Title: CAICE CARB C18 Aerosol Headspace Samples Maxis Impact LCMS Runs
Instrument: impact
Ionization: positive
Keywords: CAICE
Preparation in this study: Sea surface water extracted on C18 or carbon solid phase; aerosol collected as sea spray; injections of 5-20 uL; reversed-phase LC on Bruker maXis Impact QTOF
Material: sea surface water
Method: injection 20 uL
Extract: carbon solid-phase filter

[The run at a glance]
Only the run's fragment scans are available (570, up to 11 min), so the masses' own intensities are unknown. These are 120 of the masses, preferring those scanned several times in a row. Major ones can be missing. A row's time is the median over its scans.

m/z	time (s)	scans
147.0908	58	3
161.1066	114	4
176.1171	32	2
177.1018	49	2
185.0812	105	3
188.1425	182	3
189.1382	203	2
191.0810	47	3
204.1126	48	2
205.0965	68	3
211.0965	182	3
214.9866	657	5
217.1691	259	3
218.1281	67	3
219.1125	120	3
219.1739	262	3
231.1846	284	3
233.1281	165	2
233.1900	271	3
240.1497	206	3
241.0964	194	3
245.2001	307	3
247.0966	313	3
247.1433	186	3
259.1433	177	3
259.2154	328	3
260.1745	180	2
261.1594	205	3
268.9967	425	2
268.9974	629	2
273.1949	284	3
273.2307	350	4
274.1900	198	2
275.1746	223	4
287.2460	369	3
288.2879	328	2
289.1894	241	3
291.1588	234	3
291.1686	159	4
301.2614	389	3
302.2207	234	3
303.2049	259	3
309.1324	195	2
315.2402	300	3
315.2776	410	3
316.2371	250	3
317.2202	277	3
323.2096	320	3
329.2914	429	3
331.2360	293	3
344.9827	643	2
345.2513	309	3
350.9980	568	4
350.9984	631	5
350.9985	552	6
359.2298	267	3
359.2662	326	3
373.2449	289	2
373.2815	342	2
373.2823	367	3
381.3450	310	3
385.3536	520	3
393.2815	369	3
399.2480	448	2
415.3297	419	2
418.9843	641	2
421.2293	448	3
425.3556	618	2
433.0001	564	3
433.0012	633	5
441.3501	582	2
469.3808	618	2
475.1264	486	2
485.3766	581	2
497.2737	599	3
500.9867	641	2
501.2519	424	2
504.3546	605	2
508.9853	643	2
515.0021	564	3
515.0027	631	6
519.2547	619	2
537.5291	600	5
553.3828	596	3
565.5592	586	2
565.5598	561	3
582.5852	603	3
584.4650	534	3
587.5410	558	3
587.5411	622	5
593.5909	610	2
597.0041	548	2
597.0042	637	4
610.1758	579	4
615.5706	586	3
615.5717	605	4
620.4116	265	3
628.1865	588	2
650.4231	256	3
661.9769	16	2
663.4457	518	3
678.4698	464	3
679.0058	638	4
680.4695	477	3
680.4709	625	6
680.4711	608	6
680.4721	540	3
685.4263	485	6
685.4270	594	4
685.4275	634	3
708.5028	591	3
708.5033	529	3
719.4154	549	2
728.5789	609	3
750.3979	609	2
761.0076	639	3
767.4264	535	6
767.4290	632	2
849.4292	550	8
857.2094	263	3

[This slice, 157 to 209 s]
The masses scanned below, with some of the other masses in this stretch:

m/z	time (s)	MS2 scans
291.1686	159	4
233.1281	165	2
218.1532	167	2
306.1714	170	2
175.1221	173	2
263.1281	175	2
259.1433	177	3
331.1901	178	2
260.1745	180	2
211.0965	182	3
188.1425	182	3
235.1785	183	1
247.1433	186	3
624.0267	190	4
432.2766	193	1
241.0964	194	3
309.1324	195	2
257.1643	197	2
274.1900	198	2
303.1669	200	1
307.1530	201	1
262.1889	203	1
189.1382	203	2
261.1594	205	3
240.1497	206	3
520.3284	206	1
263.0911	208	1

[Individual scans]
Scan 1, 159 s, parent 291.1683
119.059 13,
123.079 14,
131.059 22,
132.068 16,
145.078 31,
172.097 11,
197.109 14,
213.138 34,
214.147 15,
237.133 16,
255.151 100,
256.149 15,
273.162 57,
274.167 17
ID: C16H23N2O3+; most likely C16H22N2O3 as [M+H]+. No structure assigned.
Annotated peaks:
  119.059: C7H7N2+
  123.079: C8H11O+
  131.059: C8H7N2+
  172.097: C8H14NO3+
  197.109: C13H13N2+
  213.138: C14H17N2+ (loss of C2H6O3)
  255.151: C16H19N2O+ (loss of 2 H2O)
  273.162: C16H21N2O2+ (loss of H2O)

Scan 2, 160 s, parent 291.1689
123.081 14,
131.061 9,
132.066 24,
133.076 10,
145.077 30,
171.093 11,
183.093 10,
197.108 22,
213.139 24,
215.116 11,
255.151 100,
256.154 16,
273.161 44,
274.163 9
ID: C16H23N2O3+; most likely C16H22N2O3 as [M+H]+. No structure assigned.
Annotated peaks:
  123.081: C8H11O+
  131.061: C8H7N2+
  132.066: C5H10NO3+
  133.076: C8H9N2+
  145.077: C9H9N2+
  171.093: C11H11N2+
  197.108: C13H13N2+
  213.139: C14H17N2+ (loss of C2H6O3)
  215.116: C13H15N2O+ (loss of C3H8O2)
  255.151: C16H19N2O+ (loss of 2 H2O)
  273.161: C16H21N2O2+ (loss of H2O)

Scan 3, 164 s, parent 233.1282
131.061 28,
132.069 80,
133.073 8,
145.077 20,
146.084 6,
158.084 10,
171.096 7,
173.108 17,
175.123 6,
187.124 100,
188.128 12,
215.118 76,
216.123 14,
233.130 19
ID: C13H17N2O2+; most likely C13H16N2O2 as [M+H]+. No structure assigned.
Candidates for C13H16N2O2 [M+H]+, with the chance of each:
  0.29 Pirmagrel, O=C(O)CCCCCc1cccc2cncn12
  0.06 4-(1H-benzimidazol-2-yl)-3,3-dimethylbutanoic acid, CC(C)(CC(=O)O)Cc1nc2ccccc2[nH]1
  0.06 6-(1H-benzimidazol-2-yl)hexanoic acid, O=C(O)CCCCCc1nc2ccccc2[nH]1
  0.59 none of these
Annotated peaks:
  131.061: C8H7N2+
  145.077: C9H9N2+ (loss of C4H8O2)
  173.108: C11H13N2+ (loss of C2H4O2)
  175.123: C11H15N2+ (loss of C2H2O2)
  187.124: C12H15N2+ (loss of CH2O2)
  215.118: C13H15N2O+ (loss of H2O)
  233.130: precursor

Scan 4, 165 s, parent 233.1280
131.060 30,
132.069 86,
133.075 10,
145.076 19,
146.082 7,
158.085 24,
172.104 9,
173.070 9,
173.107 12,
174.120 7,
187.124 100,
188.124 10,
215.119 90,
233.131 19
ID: [M+H]+ of C13H16N2O2; a weak lead is Pirmagrel, O=C(O)CCCCCc1cccc2cncn12 or something close to it.
Candidates for C13H16N2O2 [M+H]+, with the chance of each:
  0.48 Pirmagrel, O=C(O)CCCCCc1cccc2cncn12
  0.52 none of these
Annotated peaks:
  131.060: C8H7N2+
  145.076: C9H9N2+ (loss of C4H8O2)
  173.070: C10H9N2O+ (loss of C3H8O)
  173.107: C11H13N2+ (loss of C2H4O2)
  187.124: C12H15N2+ (loss of CH2O2)
  215.119: C13H15N2O+ (loss of H2O)
  233.131: precursor

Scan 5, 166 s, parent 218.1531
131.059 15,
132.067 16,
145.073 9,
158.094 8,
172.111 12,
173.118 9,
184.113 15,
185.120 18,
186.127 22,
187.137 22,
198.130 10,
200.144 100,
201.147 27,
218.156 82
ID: C14H20NO+; most likely C14H19NO as [M+H]+. No structure assigned. A better scan would help confirm this.
Annotated peaks:
  172.111: C12H14N+ (loss of C2H6O)
  184.113: C13H14N+
  186.127: C13H16N+ (loss of CH4O)
  200.144: C14H18N+ (loss of H2O)
  218.156: precursor

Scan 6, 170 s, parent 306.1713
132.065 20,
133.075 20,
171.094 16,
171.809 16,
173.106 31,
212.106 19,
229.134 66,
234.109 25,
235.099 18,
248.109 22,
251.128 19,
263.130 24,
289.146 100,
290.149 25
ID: C18H20N5+; most likely C18H19N5 as [M+H]+. No structure assigned. A better scan would help confirm this.
Annotated peaks:
  133.075: C8H9N2+
  173.106: C11H13N2+
  235.099: C14H11N4+ (loss of C4H9N)
  251.128: C15H15N4+ (loss of C3H5N)
  263.130: C16H15N4+ (loss of C2H5N)
  289.146: C18H17N4+ (loss of NH3)

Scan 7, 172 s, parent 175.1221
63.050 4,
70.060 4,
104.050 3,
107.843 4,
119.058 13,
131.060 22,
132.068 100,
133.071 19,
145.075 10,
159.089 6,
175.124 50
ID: C11H15N2+; most likely C11H14N2 as [M+H]+. No structure assigned. A better scan would help confirm this.
Candidates for C11H14N2 [M+H]+, with the chance of each:
  0.39 2-Butyl-1H-benzimidazole, CCCCc1nc2ccccc2[nH]1
  0.61 none of these
Annotated peaks:
  131.060: C8H7N2+ (loss of C3H8)
  145.075: C9H9N2+ (loss of C2H6)
  175.124: precursor

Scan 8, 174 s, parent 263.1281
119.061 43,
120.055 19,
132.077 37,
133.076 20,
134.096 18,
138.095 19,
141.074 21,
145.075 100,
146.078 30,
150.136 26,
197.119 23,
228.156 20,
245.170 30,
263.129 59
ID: Composition C16H15N4+; not identified further. A better scan would help confirm this. Much of the strong signal is not assigned to this ion.

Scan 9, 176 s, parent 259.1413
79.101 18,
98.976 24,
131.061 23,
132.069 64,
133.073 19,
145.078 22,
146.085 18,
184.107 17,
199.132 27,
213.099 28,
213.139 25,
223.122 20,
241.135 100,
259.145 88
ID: C15H19N2O2+; most likely C15H18N2O2 as [M+H]+. No structure assigned. A better scan would help confirm this.
Annotated peaks:
  131.061: C8H7N2+
  213.139: C14H17N2+ (loss of CH2O2)
  223.122: C15H15N2+ (loss of 2 H2O)
  241.135: C15H17N2O+ (loss of H2O)
  259.145: precursor

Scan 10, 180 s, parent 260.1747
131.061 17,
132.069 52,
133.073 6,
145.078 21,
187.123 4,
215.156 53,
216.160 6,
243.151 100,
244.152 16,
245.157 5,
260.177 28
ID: C15H22N3O+; most likely C15H21N3O as [M+H]+. No structure assigned.
Candidates for C15H21N3O [M+H]+, with the chance of each:
  0.18 NC(=O)CCCCCCCc1nc2ccccc2[nH]1 (in silico)
  0.82 none of these
Annotated peaks:
  131.061: C8H7N2+
  145.078: C9H9N2+
  187.123: C12H15N2+ (loss of C3H7NO)
  215.156: C14H19N2+ (loss of CH3NO)
  243.151: C15H19N2O+ (loss of NH3)
  260.177: precursor

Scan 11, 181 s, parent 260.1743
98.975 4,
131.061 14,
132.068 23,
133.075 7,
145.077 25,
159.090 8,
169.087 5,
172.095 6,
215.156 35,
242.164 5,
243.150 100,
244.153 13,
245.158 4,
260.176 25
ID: C15H22N3O+; most likely C15H21N3O as [M+H]+. No structure assigned.
Candidates for C15H21N3O [M+H]+, with the chance of each:
  0.18 NC(=O)CCCCCCCc1nc2ccccc2[nH]1 (in silico)
  0.82 none of these
Annotated peaks:
  131.061: C8H7N2+
  133.075: C8H9N2+
  145.077: C9H9N2+
  159.090: C10H11N2+
  215.156: C14H19N2+ (loss of CH3NO)
  242.164: C15H20N3+ (loss of H2O)
  243.150: C15H19N2O+ (loss of NH3)
  260.176: precursor

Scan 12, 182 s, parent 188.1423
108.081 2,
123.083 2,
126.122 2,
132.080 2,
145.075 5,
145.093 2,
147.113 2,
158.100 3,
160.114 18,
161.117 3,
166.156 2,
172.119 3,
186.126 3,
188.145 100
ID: Ion formula probably C13H18N+.

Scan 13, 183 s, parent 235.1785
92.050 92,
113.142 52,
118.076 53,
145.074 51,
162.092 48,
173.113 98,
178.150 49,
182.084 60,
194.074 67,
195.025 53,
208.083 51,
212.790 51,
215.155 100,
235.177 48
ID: No confident match or formula.

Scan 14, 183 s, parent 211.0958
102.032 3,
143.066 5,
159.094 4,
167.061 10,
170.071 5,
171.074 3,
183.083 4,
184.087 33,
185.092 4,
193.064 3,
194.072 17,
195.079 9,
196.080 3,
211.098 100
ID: C12H11N4+; most likely C12H10N4 as [M+H]+. No structure assigned. A better scan would help confirm this.
Candidates for C12H10N4 [M+H]+, with the chance of each:
  0.39 2,3-Phenazinediamine, Nc1cc2nc3ccccc3nc2cc1N
  0.05 phenazine-2,7-diamine, Nc1ccc2nc3cc(N)ccc3nc2c1
  0.03 phenazine-2,8-diamine, Nc1ccc2nc3ccc(N)cc3nc2c1
  0.53 none of these
Annotated peaks:
  167.061: C11H7N2+ (loss of CH4N2)
  170.071: C10H8N3+ (loss of C2H3N)
  184.087: C11H10N3+ (loss of HCN)
  194.072: C12H8N3+ (loss of NH3)
  211.098: precursor

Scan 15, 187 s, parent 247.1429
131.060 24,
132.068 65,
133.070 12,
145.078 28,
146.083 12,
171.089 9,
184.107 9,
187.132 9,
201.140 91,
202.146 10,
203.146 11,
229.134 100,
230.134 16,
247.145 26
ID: Composition C14H19N2O2+; not identified further. Likely class: Benzimidazoles.
Annotated peaks:
  131.060: C8H7N2+
  201.140: C13H17N2+ (loss of CH2O2)
  229.134: C14H17N2O+ (loss of H2O)
  247.145: precursor

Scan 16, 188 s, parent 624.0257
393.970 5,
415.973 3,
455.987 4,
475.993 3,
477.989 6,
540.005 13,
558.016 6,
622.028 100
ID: Reads as inorganic or metal-containing ion. A better scan would help confirm this.

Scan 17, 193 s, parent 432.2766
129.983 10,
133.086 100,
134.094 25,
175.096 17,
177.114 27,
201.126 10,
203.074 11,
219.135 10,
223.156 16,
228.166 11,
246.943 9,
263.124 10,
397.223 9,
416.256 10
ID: Ion formula probably C18H42NO10+.
Annotated peaks:
  133.086: C6H13O3+
  175.096: C8H15O4+
  201.126: C14H17O+

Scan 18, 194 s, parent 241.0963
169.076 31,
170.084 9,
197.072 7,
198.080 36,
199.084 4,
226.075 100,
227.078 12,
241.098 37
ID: C14H13N2O2+; most likely C14H12N2O2 as [M+H]+. No structure assigned.
Candidates for C14H12N2O2 [M+H]+, with the chance of each:
  0.22 2-(1H-benzimidazol-2-yl)-6-methoxyphenol, COc1cccc(-c2nc3ccccc3[nH]2)c1O
  0.12 4-(1H-benzimidazol-2-yl)-2-methoxyphenol, COc1cc(-c2nc3ccccc3[nH]2)ccc1O
  0.66 none of these
Annotated peaks:
  169.076: C11H9N2+ (loss of C3H4O2)
  197.072: C12H9N2O+ (loss of C2H4O)
  241.098: precursor

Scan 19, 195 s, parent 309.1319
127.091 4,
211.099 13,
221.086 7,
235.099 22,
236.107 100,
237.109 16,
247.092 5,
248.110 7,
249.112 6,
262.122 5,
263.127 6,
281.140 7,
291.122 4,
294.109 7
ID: Reads as metal adduct ion.

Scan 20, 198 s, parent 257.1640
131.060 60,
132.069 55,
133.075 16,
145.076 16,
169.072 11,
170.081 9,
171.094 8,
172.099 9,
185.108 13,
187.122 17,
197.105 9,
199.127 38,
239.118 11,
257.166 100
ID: C16H21N2O+; most likely C16H20N2O as [M+H]+. No structure assigned. Likely class: Benzimidazoles.
Annotated peaks:
  131.060: C8H7N2+
  133.075: C8H9N2+
  145.076: C9H9N2+
  185.108: C12H13N2+ (loss of C4H8O)
  187.122: C12H15N2+ (loss of C4H6O)
  257.166: precursor

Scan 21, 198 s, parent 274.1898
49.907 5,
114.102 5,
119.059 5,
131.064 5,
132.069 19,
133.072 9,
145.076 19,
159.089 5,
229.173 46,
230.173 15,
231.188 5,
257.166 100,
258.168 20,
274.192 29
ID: Appears at about the same time as scan 20, and the two masses fit one molecule, C16H20N2O, as [M+H]+ there and [M+NH4]+ here. That would make the ion C16H24N3O+.
Annotated peaks:
  114.102: C5H12N3+
  119.059: C7H7N2+
  145.076: C9H9N2+
  231.188: C15H23N2+ (loss of HNCO)
  257.166: C16H21N2O+ (loss of NH3)
  274.192: precursor

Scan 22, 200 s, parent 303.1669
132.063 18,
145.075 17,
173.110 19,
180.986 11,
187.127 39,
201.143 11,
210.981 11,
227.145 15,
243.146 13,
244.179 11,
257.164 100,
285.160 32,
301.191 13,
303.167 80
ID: Ranked ion formulas (unconfirmed): C10H28N2O6P+ 0.09. Neutral losses: H2O to 285.160, CH2O2 to 257.164, C2H4O2 to 243.146.

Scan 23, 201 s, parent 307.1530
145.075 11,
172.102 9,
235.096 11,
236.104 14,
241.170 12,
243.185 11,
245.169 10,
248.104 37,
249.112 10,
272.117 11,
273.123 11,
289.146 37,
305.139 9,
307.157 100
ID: Ranked ion formulas (unconfirmed): C18H19N4O+ 0.42. Neutral losses: H2O to 289.146, H2O + NH3 to 272.117.

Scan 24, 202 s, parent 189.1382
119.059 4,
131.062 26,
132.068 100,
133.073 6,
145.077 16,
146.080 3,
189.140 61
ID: C12H17N2+; most likely C12H16N2 as [M+H]+. No structure assigned.
Candidates for C12H16N2 [M+H]+, with the chance of each:
  0.30 2-pentyl-1H-benzimidazole, CCCCCc1nc2ccccc2[nH]1
  0.06 2-(3-methylbutyl)-1H-benzimidazole, CC(C)CCc1nc2ccccc2[nH]1
  0.64 none of these
Annotated peaks:
  119.059: C7H7N2+ (loss of C5H10)
  131.062: C8H7N2+ (loss of C4H10)
  145.077: C9H9N2+ (loss of C3H8)
  189.140: precursor

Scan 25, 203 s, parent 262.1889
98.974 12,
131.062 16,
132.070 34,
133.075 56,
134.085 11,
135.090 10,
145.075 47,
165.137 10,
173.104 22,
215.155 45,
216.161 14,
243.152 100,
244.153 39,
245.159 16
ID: Ranked ion formulas (unconfirmed): C15H24N3O+ 0.71. If right, neutral C15H23N3O, [M+H]+. Assuming C15H24N3O+: assigned ions: 215.155 C14H19N2+, 165.137 C10H17N2+, 145.075 C9H9N2+, 135.090 C8H11N2+, 133.075 C8H9N2+, 131.062 C8H7N2+.

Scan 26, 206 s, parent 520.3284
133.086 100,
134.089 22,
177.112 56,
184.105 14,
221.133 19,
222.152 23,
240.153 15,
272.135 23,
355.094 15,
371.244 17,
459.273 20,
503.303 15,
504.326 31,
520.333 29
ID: Ion formula probably C22H50NO12+.
Annotated peaks:
  133.086: C6H13O3+
  177.112: C8H17O4+
  221.133: C17H17+
  272.135: C9H22NO8+
  371.244: C20H35O6+
  503.303: C22H47O12+ (loss of NH3)
  520.333: precursor

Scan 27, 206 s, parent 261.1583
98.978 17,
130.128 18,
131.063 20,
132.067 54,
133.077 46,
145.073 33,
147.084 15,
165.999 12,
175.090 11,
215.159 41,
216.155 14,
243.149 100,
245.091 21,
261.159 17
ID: C15H21N2O2+; most likely C15H20N2O2 as [M+H]+. No structure assigned. Much of the strong signal is not assigned to this ion.

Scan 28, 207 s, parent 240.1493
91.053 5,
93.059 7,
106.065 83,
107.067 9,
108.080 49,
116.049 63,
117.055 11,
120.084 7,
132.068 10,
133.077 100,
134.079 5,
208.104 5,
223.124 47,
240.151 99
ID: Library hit: Ditolylguanidine; C15H17N3; [M+H]+; Cc1ccccc1N=C(N)Nc1ccccc1C.
Annotated peaks:
  91.053: C7H7+
  106.065: C7H8N+
  108.080: C7H10N+
  116.049: C8H6N+
  133.077: C8H9N2+
  223.124: C15H15N2+ (loss of NH3)
  240.151: precursor

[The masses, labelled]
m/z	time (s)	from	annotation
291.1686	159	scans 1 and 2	probably C16H22N2O3 [M+H]+
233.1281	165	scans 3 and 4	tentatively Pirmagrel or an isomer, C13H16N2O2 [M+H]+
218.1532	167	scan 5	probably C14H19NO [M+H]+
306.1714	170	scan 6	probably C18H19N5 [M+H]+
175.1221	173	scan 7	probably C11H14N2 [M+H]+
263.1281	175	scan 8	probably C16H15N4+ (the spectrum may be mixed)
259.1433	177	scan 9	probably C15H18N2O2 [M+H]+
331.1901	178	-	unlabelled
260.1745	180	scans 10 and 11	probably C15H21N3O [M+H]+
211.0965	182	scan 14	probably C12H10N4 [M+H]+
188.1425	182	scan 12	tentatively C13H18N+
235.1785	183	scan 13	unlabelled
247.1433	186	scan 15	C14H19N2O2+
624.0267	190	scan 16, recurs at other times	probably an inorganic or metal-containing ion (perhaps background, or a peak's tail)
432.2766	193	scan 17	tentatively C18H42NO10+
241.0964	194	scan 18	probably C14H12N2O2 [M+H]+
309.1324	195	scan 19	probably a metal adduct ion
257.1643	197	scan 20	probably C16H20N2O [M+H]+
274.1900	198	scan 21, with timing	probably [M+NH4]+ of the molecule that gives 257.1643 (C16H20N2O)
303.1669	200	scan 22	unlabelled
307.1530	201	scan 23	unlabelled
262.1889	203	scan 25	unlabelled
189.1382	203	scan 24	probably C12H16N2 [M+H]+
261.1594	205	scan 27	probably C15H20N2O2 [M+H]+ (the spectrum may be mixed)
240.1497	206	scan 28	putatively Ditolylguanidine, C15H17N3 [M+H]+, usually a lab contaminant
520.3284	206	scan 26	tentatively C22H50NO12+
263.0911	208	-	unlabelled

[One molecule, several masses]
- At 197 s, 2 masses probably come from one molecule, C16H20N2O: 257.1643 [M+H]+ and 274.1900 [M+NH4]+.